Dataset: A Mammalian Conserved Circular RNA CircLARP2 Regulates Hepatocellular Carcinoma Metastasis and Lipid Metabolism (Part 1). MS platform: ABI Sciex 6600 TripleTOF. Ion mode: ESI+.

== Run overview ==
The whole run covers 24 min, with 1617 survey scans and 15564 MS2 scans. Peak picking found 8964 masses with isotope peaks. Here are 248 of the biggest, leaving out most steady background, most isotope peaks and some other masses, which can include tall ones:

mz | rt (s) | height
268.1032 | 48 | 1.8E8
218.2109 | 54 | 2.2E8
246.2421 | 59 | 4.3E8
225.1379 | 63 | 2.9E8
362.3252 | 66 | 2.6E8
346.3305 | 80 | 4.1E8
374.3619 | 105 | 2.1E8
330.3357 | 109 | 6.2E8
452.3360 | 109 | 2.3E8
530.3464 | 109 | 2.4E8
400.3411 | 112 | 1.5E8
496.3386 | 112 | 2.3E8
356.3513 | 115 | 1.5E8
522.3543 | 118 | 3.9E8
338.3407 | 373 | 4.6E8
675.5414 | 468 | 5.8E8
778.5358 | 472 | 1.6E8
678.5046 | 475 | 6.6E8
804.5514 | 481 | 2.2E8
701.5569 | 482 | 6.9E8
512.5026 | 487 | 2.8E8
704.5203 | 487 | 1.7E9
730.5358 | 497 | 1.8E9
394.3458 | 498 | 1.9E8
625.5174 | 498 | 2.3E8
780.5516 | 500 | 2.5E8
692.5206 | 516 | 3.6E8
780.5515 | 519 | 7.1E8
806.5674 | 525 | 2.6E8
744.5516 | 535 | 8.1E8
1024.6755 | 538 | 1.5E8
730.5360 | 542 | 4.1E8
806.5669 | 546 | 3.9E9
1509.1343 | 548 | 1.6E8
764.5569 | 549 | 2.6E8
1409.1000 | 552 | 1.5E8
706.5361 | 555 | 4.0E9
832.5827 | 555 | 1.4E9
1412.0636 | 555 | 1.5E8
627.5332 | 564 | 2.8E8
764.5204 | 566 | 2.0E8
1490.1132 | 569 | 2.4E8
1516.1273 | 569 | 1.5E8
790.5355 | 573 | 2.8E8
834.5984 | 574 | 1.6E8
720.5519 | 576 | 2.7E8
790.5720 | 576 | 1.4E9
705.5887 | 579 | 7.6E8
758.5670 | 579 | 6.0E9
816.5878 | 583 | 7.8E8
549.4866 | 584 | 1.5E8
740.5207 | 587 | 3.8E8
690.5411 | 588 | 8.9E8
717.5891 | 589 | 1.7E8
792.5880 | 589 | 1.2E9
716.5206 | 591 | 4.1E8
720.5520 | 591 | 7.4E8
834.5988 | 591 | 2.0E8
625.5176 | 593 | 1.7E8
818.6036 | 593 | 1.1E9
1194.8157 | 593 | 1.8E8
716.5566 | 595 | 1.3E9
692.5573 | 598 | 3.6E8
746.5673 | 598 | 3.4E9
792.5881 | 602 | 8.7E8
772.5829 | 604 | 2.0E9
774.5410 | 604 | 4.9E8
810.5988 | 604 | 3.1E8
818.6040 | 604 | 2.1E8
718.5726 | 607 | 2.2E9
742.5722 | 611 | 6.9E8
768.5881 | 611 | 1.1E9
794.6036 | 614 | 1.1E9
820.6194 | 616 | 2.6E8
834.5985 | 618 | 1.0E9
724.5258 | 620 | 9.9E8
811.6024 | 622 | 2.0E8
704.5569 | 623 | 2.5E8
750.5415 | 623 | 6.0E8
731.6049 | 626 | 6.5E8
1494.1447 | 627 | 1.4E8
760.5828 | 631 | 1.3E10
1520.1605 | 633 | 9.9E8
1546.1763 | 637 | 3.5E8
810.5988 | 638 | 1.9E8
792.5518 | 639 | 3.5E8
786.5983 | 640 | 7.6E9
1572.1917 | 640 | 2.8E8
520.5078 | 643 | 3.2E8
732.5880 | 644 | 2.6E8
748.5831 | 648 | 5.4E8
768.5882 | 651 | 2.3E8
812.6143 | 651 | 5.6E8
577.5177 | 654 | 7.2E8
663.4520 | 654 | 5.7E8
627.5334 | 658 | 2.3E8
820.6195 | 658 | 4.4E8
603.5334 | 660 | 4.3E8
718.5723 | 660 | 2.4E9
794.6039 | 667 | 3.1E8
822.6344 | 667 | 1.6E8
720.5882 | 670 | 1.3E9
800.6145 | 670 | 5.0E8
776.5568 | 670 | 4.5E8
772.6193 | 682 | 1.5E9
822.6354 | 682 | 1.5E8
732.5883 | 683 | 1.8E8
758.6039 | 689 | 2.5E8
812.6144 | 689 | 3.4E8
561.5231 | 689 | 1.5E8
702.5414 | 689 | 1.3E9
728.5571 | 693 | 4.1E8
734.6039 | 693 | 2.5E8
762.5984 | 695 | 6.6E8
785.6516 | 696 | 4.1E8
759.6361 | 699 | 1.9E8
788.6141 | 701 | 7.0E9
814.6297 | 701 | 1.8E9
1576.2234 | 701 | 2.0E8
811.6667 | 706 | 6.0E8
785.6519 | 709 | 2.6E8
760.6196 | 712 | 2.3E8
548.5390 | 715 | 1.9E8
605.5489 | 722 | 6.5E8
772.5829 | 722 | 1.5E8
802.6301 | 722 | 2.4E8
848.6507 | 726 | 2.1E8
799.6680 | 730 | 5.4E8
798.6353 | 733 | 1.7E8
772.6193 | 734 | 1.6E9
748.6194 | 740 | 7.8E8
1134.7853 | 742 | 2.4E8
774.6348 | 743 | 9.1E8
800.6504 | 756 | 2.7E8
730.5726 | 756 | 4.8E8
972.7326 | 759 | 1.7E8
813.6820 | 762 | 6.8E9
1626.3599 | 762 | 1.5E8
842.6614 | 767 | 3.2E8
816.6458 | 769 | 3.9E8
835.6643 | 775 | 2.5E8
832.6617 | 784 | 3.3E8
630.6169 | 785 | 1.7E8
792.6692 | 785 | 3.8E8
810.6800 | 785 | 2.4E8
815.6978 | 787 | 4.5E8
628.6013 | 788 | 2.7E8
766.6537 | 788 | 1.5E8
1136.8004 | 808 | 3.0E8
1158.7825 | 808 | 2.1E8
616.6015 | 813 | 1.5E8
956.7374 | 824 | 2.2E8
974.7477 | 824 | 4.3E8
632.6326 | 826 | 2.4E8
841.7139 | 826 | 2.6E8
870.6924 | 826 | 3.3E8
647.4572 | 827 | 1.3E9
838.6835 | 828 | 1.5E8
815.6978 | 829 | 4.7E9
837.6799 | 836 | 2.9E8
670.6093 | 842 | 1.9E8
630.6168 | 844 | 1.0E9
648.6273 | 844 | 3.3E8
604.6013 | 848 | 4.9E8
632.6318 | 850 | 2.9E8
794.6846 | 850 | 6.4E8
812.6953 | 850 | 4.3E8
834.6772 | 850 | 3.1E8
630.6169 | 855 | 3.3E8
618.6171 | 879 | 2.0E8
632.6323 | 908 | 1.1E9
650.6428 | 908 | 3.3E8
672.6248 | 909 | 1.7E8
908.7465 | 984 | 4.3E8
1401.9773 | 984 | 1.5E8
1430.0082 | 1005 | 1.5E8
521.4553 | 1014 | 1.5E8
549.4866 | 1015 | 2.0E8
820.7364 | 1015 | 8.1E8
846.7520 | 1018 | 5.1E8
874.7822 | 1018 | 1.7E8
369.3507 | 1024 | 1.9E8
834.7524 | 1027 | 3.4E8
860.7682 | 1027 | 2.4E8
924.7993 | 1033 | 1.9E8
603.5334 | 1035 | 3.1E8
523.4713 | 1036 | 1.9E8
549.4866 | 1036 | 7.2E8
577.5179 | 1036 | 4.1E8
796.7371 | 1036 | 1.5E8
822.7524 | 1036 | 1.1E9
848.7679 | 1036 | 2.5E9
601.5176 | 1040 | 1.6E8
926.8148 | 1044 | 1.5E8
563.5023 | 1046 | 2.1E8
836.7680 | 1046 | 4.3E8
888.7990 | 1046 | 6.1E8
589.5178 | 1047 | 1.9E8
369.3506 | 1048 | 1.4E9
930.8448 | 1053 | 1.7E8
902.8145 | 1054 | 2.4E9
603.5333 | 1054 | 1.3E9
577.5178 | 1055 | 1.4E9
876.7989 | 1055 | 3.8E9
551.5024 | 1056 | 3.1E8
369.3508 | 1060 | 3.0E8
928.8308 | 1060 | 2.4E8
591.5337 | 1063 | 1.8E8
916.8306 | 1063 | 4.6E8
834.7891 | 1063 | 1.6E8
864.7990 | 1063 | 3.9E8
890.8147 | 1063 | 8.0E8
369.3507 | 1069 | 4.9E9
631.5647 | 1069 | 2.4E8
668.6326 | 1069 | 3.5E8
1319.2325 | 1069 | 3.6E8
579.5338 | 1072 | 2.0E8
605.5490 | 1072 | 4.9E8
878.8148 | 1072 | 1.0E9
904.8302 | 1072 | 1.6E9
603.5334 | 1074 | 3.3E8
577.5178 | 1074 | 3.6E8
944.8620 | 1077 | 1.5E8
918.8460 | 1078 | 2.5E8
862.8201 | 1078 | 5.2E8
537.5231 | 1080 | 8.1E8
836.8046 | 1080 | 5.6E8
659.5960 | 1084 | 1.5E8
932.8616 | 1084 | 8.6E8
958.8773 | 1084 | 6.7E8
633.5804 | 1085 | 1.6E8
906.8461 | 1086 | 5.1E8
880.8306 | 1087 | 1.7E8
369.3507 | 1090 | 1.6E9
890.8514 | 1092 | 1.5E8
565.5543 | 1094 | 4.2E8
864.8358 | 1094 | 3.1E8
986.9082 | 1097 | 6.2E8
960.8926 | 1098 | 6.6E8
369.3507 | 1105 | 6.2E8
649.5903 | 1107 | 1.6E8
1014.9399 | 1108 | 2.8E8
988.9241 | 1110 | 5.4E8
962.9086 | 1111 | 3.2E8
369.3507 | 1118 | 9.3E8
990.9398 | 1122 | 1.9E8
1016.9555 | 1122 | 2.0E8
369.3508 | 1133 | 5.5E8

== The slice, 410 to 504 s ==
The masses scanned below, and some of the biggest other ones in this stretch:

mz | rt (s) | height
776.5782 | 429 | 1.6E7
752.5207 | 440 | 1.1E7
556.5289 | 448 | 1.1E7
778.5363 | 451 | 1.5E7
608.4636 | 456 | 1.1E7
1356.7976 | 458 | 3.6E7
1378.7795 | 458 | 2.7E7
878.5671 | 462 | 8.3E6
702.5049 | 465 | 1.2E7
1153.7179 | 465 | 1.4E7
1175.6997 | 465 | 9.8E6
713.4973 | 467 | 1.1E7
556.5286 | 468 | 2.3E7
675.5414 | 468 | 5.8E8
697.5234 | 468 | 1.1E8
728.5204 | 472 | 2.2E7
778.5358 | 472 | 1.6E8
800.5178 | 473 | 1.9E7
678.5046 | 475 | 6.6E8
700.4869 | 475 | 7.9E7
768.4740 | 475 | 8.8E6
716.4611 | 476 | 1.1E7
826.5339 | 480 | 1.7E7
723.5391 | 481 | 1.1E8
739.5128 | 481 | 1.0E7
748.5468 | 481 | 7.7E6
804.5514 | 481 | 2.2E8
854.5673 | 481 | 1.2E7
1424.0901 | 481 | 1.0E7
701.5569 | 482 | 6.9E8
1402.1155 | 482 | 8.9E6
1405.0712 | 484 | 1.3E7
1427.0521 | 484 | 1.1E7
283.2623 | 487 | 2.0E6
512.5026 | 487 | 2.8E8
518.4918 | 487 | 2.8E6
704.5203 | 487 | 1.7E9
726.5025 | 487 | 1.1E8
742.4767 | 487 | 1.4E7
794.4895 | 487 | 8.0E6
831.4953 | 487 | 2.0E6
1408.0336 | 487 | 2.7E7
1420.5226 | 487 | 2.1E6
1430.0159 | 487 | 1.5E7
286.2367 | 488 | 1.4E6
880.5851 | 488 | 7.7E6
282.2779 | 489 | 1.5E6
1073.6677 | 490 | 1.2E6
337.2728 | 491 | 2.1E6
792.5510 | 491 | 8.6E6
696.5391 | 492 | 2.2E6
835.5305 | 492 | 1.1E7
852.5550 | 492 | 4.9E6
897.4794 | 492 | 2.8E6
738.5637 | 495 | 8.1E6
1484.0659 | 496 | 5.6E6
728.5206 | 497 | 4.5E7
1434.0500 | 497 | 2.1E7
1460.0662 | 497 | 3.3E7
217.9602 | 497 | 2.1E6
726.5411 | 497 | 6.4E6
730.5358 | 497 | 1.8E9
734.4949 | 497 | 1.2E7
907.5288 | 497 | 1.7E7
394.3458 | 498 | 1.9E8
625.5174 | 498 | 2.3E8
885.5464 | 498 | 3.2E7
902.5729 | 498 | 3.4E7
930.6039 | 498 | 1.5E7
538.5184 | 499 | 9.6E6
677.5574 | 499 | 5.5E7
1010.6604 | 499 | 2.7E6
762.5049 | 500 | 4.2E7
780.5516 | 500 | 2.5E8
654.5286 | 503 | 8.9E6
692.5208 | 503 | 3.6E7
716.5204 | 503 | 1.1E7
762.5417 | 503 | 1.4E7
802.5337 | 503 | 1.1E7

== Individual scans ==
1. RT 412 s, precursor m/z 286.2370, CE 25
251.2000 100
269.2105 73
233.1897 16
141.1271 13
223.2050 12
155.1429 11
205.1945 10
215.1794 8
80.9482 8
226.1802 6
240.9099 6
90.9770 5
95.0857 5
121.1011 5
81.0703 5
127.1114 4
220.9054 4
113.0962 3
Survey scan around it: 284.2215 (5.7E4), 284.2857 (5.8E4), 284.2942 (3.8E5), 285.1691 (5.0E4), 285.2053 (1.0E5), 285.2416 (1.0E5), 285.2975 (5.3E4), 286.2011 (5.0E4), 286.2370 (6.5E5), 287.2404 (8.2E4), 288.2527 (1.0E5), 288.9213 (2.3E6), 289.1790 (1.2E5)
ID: C16H32NO3+; most likely C16H28O3 as [M+NH4]+. No structure assigned. (p = 0.84).
Fragment ions: 81.0703 = C6H9+ | 95.0857 = C7H11+ | 121.1011 = C9H13+ | 127.1114 = C8H15O+ | 141.1271 = C9H17O+ | 155.1429 = C10H19O+ | 205.1945 = C15H25+ | 215.1794 = C16H23+ | 223.2050 = C15H27O+ | 226.1802 = C13H24NO2+ | 233.1897 = C16H25O+ | 251.2000 = C16H27O2+ | 269.2105 = C16H29O3+

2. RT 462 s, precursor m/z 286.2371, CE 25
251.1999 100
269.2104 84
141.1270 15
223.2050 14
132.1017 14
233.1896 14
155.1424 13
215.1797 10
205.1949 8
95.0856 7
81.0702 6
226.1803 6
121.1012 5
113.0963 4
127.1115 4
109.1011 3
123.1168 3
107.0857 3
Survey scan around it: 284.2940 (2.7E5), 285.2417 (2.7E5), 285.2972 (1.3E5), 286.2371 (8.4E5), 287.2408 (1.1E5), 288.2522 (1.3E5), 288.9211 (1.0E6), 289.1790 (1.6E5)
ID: C16H32NO3+; most likely C16H28O3 as [M+NH4]+. No structure assigned. (p = 0.85).
Fragment ions: 81.0702 = C6H9+ | 95.0856 = C7H11+ | 113.0963 = C7H13O+ | 121.1012 = C9H13+ | 141.1270 = C9H17O+ | 155.1424 = C10H19O+ | 205.1949 = C15H25+ | 215.1797 = C16H23+ | 223.2050 = C15H27O+ | 226.1803 = C13H24NO2+ | 233.1896 = C16H25O+ | 251.1999 = C16H27O2+ | 269.2104 = C16H29O3+

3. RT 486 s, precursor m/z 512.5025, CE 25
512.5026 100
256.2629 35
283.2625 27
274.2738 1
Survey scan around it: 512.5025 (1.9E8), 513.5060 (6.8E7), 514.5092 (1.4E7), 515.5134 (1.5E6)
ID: Ion formula C32H66NO3+; adduct and structure open. (p = 0.99). Likely class: Fatty Acyls.
Fragment ions: 256.2629 = C16H34NO+ | 283.2625 = C18H35O2+ | 512.5026 = C32H66NO3+ (precursor)
Possible structures for C32H65NO3 [M+H]+ (probability): 11% 2-[dodecyl(2-hydroxyethyl)amino]ethyl hexadecanoate, CCCCCCCCCCCCCCCC(=O)OCCN(CCO)CCCCCCCCCCCC | 89% none of these

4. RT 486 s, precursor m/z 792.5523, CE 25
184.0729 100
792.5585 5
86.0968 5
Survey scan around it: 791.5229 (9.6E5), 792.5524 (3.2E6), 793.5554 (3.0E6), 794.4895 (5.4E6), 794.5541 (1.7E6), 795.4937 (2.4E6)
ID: Ion formula C45H79NO8P+; adduct and structure open. (p = 0.99). Likely class: Glycerophospholipids.
Fragment ions: 86.0968 = C5H12N+ | 184.0729 = C5H15NO4P+ | 792.5585 = C45H79NO8P+ (precursor)

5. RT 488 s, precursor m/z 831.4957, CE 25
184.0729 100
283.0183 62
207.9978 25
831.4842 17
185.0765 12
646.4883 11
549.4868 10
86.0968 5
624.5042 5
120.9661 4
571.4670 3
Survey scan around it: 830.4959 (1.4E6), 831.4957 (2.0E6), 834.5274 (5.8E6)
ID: Ion formula C44H74NNaO10P+; adduct and structure open. (p = 0.95) Likely class: Glycerophospholipids. What was isolated is the M+1 isotope of that ion.

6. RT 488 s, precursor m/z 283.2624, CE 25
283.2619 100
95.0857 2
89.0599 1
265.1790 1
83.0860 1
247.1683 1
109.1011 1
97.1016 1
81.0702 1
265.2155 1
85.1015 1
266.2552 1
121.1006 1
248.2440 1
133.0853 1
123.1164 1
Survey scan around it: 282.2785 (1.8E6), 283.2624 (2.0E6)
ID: Comes out with scan 3, which has this ion among its fragments, so it may be a piece formed before the scan. From this scan alone: Ion formula C18H35O2+; adduct and structure open. (p = 0.97).
Fragment ions: 81.0702 = C6H9+ | 83.0860 = C6H11+ | 85.1015 = C6H13+ | 95.0857 = C7H11+ | 97.1016 = C7H13+ | 109.1011 = C8H13+ | 121.1006 = C9H13+ | 123.1164 = C9H15+ | 283.2619 = C18H35O2+ (precursor)

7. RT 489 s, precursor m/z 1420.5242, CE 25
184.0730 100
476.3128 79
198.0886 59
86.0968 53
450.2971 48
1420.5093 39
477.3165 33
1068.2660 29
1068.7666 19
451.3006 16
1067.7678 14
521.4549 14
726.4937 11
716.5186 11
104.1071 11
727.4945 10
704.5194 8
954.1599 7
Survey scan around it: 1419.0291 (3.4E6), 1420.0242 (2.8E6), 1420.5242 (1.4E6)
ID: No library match. Formula: undetermined. Low-mass fragments fit 104.1071 C5H14NO+, 86.0968 C5H12N+.

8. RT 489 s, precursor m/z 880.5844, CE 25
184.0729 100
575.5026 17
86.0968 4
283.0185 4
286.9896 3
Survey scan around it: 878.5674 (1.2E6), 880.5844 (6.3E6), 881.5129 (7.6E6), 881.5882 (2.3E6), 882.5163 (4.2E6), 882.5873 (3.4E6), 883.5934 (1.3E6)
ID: Fragments are those of a phosphatidylcholine. Mass fits PC 44:11, C52H82NO8P, as [M+H]+.
Fragment ions: 86.0968 = C5H12N+ | 184.0729 = C5H15NO4P+ | 575.5026 = C37H67O4+

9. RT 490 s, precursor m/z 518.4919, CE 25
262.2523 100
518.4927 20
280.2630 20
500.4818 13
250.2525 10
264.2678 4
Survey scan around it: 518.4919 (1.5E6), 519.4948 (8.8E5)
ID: Ion formula C34H64NO2+; adduct and structure open. (p = 1.00).
Fragment ions: 250.2525 = C17H32N+ | 262.2523 = C18H32N+ | 280.2630 = C18H34NO+ | 500.4818 = C34H62NO+ | 518.4927 = C34H64NO2+ (precursor)

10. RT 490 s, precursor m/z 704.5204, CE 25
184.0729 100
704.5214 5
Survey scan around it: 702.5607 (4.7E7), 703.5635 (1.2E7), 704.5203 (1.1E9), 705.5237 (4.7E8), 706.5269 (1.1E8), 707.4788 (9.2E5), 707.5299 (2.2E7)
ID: Lipid PC 30:1 (C38H74NO8P, [M+H]+); chains and positions are not fixed. (p = 0.99).
Fragment ions: 184.0729 = C5H15NO4P+ | 704.5214 = C38H75NO8P+ (precursor)

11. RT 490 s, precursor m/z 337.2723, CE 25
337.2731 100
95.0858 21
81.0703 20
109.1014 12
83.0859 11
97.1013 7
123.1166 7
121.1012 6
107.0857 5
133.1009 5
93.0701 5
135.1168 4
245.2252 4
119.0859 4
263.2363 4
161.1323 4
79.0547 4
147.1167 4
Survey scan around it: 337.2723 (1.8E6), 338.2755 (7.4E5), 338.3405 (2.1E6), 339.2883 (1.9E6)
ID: C21H37O3+; most likely C21H38O4 as [M+H-H2O]+. No structure assigned. (p = 0.88).
Fragment ions: 79.0547 = C6H7+ | 81.0703 = C6H9+ | 83.0859 = C6H11+ | 93.0701 = C7H9+ | 95.0858 = C7H11+ | 97.1013 = C7H13+ | 107.0857 = C8H11+ | 109.1014 = C8H13+ | 119.0859 = C9H11+ | 121.1012 = C9H13+ | 123.1166 = C9H15+ | 133.1009 = C10H13+ | 135.1168 = C10H15+ | 147.1167 = C11H15+ | 161.1323 = C12H17+ | 263.2363 = C18H31O+ | 337.2731 = C21H37O3+ (precursor)

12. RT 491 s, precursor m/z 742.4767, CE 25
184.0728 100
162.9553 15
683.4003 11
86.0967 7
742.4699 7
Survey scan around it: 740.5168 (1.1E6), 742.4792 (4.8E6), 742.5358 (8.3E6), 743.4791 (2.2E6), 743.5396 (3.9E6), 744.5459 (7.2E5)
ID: Appears at about the same time as scan 10, and the two masses fit one molecule, C38H74NO8P, as [M+H]+ there and [M+K]+ here. Lipid PC 30:1 (C38H74NO8P, [M+K]+); chains and positions are not fixed. This ion alone may not settle the call. (p = 0.90).
Fragment ions: 86.0967 = C5H12N+ | 162.9553 = C2H5KO4P+

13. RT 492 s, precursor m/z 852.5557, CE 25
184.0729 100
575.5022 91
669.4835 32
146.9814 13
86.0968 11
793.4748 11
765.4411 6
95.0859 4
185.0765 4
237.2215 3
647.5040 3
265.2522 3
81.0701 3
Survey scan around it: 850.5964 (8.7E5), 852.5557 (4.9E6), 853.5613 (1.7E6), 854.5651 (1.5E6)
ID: Best ion formula, uncertain: C43H83NO13P+. This ion alone may not settle the call. (p = 0.89).
Fragment ions: 95.0859 = C7H11+ | 184.0729 = C5H15NO4P+ | 575.5022 = C37H67O4+ | 669.4835 = C37H67NO9+•

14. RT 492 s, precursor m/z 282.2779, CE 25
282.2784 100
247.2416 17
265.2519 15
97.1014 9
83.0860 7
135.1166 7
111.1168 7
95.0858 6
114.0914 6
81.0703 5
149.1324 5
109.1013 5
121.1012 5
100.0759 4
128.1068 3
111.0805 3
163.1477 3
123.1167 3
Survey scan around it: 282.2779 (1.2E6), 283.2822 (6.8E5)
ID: FA 18:1 amide, C18H35NO, [M+H]+ (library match). The chain is known only by its carbons and double bonds. Belongs to fatty acid amide.
Fragment ions: 81.0703 = C6H9+ | 83.0860 = C6H11+ | 95.0858 = C7H11+ | 97.1014 = C7H13+ | 100.0759 = C5H10NO+ | 109.1013 = C8H13+ | 111.0805 = C7H11O+ | 111.1168 = C8H15+ | 114.0914 = C6H12NO+ | 121.1012 = C9H13+ | 123.1167 = C9H15+ | 128.1068 = C7H14NO+ | 135.1166 = C10H15+ | 149.1324 = C11H17+ | 247.2416 = C18H31+ | 265.2519 = C18H33O+ | 282.2784 = C18H36NO+ (precursor)

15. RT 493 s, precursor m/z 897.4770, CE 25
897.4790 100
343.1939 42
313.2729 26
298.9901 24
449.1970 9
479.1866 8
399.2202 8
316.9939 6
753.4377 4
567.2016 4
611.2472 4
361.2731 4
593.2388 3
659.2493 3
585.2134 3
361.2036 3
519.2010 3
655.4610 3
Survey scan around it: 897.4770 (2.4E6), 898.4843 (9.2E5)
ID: Best ion formula, uncertain: C50H76KNaO8P+. This ion alone may not settle the call.

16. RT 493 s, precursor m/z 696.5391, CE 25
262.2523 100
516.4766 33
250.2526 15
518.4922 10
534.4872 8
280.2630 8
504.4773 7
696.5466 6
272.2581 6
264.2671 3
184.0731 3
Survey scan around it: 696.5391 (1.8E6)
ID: C40H74NO8+; most likely C40H73NO8 as [M+H]+. No structure assigned. (p = 0.97). Likely class: Sphingolipids.
Fragment ions: 250.2526 = C17H32N+ | 262.2523 = C18H32N+ | 272.2581 = C16H34NO2+ | 280.2630 = C18H34NO+ | 504.4773 = C33H62NO2+ | 516.4766 = C34H62NO2+ | 518.4922 = C34H64NO2+ | 534.4872 = C34H64NO3+ | 696.5466 = C40H74NO8+ (precursor)

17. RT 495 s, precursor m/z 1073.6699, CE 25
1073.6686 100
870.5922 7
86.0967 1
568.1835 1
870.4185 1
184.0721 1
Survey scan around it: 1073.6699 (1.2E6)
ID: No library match. Formula: undetermined. Losses from the precursor: C8H13NO5 to 870.5922. Low-mass fragments fit 86.0967 C5H12N+.

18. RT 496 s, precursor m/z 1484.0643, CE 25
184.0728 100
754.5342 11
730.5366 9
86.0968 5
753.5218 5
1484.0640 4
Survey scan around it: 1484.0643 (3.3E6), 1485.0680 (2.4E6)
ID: Best ion formula, uncertain: C82H153N2O16P2+.
Fragment ions: 86.0968 = C5H12N+ | 184.0728 = C5H15NO4P+ | 1484.0640 = C82H153N2O16P2+ (precursor)

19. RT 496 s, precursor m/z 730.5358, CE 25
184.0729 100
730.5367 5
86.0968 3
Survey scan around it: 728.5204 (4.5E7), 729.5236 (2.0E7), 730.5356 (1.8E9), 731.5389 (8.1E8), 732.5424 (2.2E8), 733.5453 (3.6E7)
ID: Ion formula C40H77NO8P+; adduct and structure open. (p = 1.00). Likely class: Glycerophospholipids.
Fragment ions: 184.0729 = C5H15NO4P+ | 730.5367 = C40H77NO8P+ (precursor)

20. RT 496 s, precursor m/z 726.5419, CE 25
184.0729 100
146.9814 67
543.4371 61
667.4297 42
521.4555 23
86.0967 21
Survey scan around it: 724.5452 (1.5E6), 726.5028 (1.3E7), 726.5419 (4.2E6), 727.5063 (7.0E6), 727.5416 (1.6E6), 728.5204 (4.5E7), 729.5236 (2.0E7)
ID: Best ion formula, uncertain: C41H77NO7P+. The spectrum may be mixed.

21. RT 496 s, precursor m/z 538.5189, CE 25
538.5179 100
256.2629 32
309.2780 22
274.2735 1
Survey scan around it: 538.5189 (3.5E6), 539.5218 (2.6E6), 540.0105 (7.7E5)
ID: Ion formula C34H68NO3+; adduct and structure open. (p = 0.99).
Fragment ions: 256.2629 = C16H34NO+ | 274.2735 = C16H36NO2+ | 538.5179 = C34H68NO3+ (precursor)
Possible structures for C34H67NO3 [M+H]+ (probability): 13% CCCCCCCCC=CCCCCCCCC(=O)OCCN(CCO)CCCCCCCCCCCC (in silico) | 87% none of these

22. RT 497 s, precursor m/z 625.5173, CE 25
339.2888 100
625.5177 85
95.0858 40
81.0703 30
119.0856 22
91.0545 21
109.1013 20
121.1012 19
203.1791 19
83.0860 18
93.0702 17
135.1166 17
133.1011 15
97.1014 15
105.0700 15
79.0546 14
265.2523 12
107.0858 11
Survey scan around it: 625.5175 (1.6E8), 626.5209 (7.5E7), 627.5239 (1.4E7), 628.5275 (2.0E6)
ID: Ion formula C41H69O4+; adduct and structure open. (p = 0.98). Likely class: Glycerolipids.
Fragment ions: 79.0546 = C6H7+ | 81.0703 = C6H9+ | 83.0860 = C6H11+ | 91.0545 = C7H7+ | 93.0702 = C7H9+ | 95.0858 = C7H11+ | 97.1014 = C7H13+ | 105.0700 = C8H9+ | 107.0858 = C8H11+ | 109.1013 = C8H13+ | 119.0856 = C9H11+ | 121.1012 = C9H13+ | 133.1011 = C10H13+ | 135.1166 = C10H15+ | 203.1791 = C15H23+ | 265.2523 = C18H33O+ | 339.2888 = C21H39O3+ | 625.5177 = C41H69O4+ (precursor)

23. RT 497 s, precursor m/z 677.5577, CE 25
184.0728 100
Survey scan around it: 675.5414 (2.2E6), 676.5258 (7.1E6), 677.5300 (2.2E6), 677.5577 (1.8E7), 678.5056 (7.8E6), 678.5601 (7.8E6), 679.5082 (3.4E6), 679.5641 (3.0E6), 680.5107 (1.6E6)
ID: C37H78N2O6P+; most likely C37H77N2O6P as [M+H]+. No structure assigned. (p = 0.93). Likely class: Sphingolipids.
Fragment ions: 184.0728 = C5H15NO4P+

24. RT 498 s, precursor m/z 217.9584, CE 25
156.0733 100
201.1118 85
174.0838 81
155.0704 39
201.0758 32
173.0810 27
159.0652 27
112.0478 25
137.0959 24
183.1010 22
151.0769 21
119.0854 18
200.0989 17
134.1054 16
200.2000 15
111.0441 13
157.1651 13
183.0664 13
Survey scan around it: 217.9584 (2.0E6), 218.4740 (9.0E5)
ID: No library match. Formula: undetermined.

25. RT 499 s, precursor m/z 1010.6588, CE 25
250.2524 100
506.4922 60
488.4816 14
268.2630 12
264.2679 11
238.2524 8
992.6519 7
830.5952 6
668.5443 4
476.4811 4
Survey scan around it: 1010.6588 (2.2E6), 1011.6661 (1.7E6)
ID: C51H96NO18+; most likely C51H95NO18 as [M+H]+. No structure assigned. (p = 0.99). Likely class: Sphingolipids.
Fragment ions: 238.2524 = C16H32N+ | 250.2524 = C17H32N+ | 264.2679 = C18H34N+ | 268.2630 = C17H34NO+ | 488.4816 = C33H62NO+ | 506.4922 = C33H64NO2+ | 992.6519 = C51H94NO17+
Possible structures for C51H95NO18 [M+H]+ (probability): 28% CCCCCCCCCCCCC=CC(O)C(COC1OC(CO)C(OC2OC(CO)C(OC3OC(CO)C(O)C(O)C3O)C(O)C2O)C(O)C1O)NC(=O)CCCCCCCCCCCCCCC | 72% none of these

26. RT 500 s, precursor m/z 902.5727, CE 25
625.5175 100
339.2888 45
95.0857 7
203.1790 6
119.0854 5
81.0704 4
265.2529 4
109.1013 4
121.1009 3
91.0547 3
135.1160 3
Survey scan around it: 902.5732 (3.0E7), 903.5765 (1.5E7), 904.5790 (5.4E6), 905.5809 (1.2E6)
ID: Lipid: PI 38:5 (C47H81O13P, [M+NH4]+). Only the total of carbons and double bonds is known.
Fragment ions: 81.0704 = C6H9+ | 95.0857 = C7H11+ | 119.0854 = C9H11+ | 203.1790 = C15H23+ | 339.2888 = C21H39O3+

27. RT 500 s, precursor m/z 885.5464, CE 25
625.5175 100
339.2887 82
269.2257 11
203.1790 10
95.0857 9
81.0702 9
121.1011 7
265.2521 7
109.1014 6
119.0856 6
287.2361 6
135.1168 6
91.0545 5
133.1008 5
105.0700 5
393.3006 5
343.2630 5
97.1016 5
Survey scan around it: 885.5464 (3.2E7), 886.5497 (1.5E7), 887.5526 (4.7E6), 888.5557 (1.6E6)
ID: Comes out with scan 26, and the two masses fit one molecule, C47H81O13P, as [M+NH4]+ there and [M+H]+ here. So this ion is probably C47H82O13P+.
Fragment ions: 81.0702 = C6H9+ | 91.0545 = C7H7+ | 95.0857 = C7H11+ | 97.1016 = C7H13+ | 105.0700 = C8H9+ | 109.1014 = C8H13+ | 119.0856 = C9H11+ | 121.1011 = C9H13+ | 133.1008 = C10H13+ | 135.1168 = C10H15+ | 203.1790 = C15H23+ | 265.2521 = C18H33O+ | 269.2257 = C20H29+ | 339.2887 = C21H39O3+ | 343.2630 = C23H35O2+ | 393.3006 = C24H41O4+ | 625.5175 = C34H74O7P+

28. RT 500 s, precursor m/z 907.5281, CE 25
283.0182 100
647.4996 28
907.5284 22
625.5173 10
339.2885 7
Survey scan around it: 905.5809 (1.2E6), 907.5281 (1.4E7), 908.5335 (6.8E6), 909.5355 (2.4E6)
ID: Appears at about the same time as scan 26, and the two masses fit one molecule, C47H81O13P, as [M+NH4]+ there and [M+Na]+ here. So this ion is probably C47H81NaO13P+.

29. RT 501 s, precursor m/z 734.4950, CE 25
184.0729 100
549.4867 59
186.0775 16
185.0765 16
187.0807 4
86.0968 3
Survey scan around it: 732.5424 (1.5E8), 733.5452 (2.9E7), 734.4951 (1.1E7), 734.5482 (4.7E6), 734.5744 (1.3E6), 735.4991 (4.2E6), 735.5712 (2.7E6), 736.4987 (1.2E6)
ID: [M+H]+ of PS 32:1, C38H72NO10P (rule-based lipid annotation).
Fragment ions: 549.4867 = C35H65O4+

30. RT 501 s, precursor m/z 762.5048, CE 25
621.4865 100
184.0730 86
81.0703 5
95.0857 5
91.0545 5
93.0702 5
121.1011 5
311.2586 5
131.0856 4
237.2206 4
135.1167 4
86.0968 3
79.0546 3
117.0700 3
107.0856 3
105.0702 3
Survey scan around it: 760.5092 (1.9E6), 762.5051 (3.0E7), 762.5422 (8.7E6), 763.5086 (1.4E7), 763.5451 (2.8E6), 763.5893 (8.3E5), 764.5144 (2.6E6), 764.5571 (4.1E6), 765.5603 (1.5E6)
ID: Ion formula C43H73NO8P+; adduct and structure open.

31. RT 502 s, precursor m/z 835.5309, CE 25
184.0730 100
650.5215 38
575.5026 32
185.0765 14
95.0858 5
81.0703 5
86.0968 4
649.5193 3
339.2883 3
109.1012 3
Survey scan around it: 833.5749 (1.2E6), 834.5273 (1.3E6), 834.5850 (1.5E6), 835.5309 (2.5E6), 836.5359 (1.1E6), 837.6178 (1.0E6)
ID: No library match. Formula: undetermined. Low-mass fragments fit 95.0858 C7H11+, 81.0703 C6H9+.

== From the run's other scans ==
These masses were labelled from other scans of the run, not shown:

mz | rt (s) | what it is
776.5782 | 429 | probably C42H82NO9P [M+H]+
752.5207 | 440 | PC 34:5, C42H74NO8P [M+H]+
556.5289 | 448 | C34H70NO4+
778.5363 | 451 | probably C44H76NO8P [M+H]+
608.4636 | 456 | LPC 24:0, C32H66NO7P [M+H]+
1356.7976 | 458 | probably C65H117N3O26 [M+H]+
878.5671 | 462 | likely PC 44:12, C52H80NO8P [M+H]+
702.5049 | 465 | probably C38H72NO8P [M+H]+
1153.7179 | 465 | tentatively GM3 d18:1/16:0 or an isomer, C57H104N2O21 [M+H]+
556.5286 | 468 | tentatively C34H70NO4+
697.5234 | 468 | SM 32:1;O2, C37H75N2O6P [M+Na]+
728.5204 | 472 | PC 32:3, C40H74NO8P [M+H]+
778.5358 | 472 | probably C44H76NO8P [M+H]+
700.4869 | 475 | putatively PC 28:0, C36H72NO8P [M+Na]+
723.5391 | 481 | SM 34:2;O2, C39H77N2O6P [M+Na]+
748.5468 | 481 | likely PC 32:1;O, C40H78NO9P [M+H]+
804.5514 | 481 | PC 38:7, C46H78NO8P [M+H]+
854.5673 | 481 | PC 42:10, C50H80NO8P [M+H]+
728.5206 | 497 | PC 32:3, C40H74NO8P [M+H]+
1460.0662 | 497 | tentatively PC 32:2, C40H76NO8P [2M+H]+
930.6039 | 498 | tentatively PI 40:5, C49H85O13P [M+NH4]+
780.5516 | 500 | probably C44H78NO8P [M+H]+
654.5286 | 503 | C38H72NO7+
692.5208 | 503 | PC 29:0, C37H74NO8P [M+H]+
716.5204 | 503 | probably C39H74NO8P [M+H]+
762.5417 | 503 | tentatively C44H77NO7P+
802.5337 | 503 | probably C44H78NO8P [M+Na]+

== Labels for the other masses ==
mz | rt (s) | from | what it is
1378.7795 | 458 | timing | probably [M+Na]+ of the molecule that gives 1356.7976 (C65H117N3O26)
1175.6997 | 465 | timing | probably [M+Na]+ of the molecule that gives 1153.7179 (tentatively GM3 d18:1/16:0 or an isomer)
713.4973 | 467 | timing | probably [M+K]+ of the molecule that gives 697.5234 (SM 32:1;O2)
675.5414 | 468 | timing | probably [M+H]+ of the molecule that gives 697.5234 (SM 32:1;O2)
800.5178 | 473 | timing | probably [M+Na]+ of the molecule that gives 778.5358 (C44H76NO8P)
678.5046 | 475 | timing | probably [M+H]+ of the molecule that gives 700.4869 (putatively PC 28:0)
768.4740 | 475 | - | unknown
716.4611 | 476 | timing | probably [M+K]+ of the molecule that gives 700.4869 (putatively PC 28:0)
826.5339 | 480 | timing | probably [M+Na]+ of the molecule that gives 804.5514 (PC 38:7)
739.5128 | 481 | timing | probably [M+K]+ of the molecule that gives 723.5391 (SM 34:2;O2)
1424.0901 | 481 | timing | probably [2M+Na]+ of the molecule that gives 723.5391 (SM 34:2;O2)
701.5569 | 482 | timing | probably [M+H]+ of the molecule that gives 723.5391 (SM 34:2;O2)
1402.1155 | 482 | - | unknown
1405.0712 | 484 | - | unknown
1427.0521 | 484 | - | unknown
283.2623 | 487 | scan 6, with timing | C18H35O2+, probably an in-source fragment of the molecule that gives 512.5026 (C32H66NO3+)
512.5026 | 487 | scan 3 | C32H66NO3+
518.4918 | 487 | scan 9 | C34H64NO2+
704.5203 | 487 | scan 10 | PC 30:1, C38H74NO8P [M+H]+
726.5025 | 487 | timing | probably [M+Na]+ of the molecule that gives 704.5203 (PC 30:1)
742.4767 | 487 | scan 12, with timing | probably [M+K]+ of the molecule that gives 704.5203 (PC 30:1)
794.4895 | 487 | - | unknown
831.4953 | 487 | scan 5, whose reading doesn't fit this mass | unknown
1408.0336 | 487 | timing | probably [2M+H]+ of the molecule that gives 704.5203 (PC 30:1)
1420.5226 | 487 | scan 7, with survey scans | probably an isotope peak of 1419.0284
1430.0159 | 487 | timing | probably [2M+Na]+ of the molecule that gives 704.5203 (PC 30:1)
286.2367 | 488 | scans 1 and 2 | probably C16H28O3 [M+NH4]+
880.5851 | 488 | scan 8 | PC 44:11, C52H82NO8P [M+H]+
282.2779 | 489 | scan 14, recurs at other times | putatively FA 18:1 amide, C18H35NO [M+H]+, usually a lab contaminant (perhaps background, or a peak's tail)
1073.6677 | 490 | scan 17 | unknown
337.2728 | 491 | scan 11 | probably C21H38O4 [M+H-H2O]+
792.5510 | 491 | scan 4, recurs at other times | C45H79NO8P+ (perhaps background, or a peak's tail)
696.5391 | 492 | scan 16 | probably C40H73NO8 [M+H]+
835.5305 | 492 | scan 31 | unknown
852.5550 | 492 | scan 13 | tentatively C43H83NO13P+
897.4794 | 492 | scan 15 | tentatively C50H76KNaO8P+
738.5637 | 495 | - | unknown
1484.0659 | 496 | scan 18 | tentatively C82H153N2O16P2+
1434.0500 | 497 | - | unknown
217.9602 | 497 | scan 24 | unknown
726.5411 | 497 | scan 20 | tentatively C41H77NO7P+ (the spectrum may be mixed)
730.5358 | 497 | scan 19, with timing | probably [M+H]+ of the molecule that gives 1460.0662 (tentatively PC 32:2)
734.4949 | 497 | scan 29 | PS 32:1, C38H72NO10P [M+H]+
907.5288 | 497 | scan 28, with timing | probably [M+Na]+ of the molecule that gives 902.5729 (PI 38:5)
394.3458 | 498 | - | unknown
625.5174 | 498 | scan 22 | C41H69O4+
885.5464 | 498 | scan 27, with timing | probably [M+H]+ of the molecule that gives 902.5729 (PI 38:5)
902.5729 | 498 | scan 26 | PI 38:5, C47H81O13P [M+NH4]+
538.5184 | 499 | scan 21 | C34H68NO3+
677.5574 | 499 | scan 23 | probably C37H77N2O6P [M+H]+
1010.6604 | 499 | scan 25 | probably C51H95NO18 [M+H]+
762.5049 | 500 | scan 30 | probably C43H73NO8P+

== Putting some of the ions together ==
- At 458 s, 2 masses probably come from one molecule, C65H117N3O26: 1356.7976 [M+H]+ and 1378.7795 [M+Na]+.
- At 465 s, 2 masses probably come from one molecule, tentatively GM3 d18:1/16:0 or an isomer (C57H104N2O21): 1153.7179 [M+H]+ and 1175.6997 [M+Na]+.
- At 468 s, 3 masses probably come from one molecule, SM 32:1;O2 (C37H75N2O6P): 697.5234 [M+Na]+, 675.5414 [M+H]+ and 713.4973 [M+K]+.
- At 472 s, 2 masses probably come from one molecule, C44H76NO8P: 778.5358 [M+H]+ and 800.5178 [M+Na]+.
- At 475 s, 3 masses probably come from one molecule, putatively PC 28:0 (C36H72NO8P): 700.4869 [M+Na]+, 678.5046 [M+H]+ and 716.4611 [M+K]+.
- At 481 s, 2 masses probably come from one molecule, PC 38:7 (C46H78NO8P): 804.5514 [M+H]+ and 826.5339 [M+Na]+.
- At 481 s, 4 masses probably come from one molecule, SM 34:2;O2 (C39H77N2O6P): 723.5391 [M+Na]+, 701.5569 [M+H]+, 739.5128 [M+K]+ and 1424.0901 [2M+Na]+.
- At 487 s, 5 masses probably come from one molecule, PC 30:1 (C38H74NO8P): 704.5203 [M+H]+, 726.5025 [M+Na]+, 742.4767 [M+K]+, 1408.0336 [2M+H]+ and 1430.0159 [2M+Na]+.
- At 497 s, 2 masses probably come from one molecule, tentatively PC 32:2 (C40H76NO8P): 1460.0662 [2M+H]+ and 730.5358 [M+H]+.
- At 498 s, 3 masses probably come from one molecule, PI 38:5 (C47H81O13P): 902.5729 [M+NH4]+, 885.5464 [M+H]+ and 907.5288 [M+Na]+.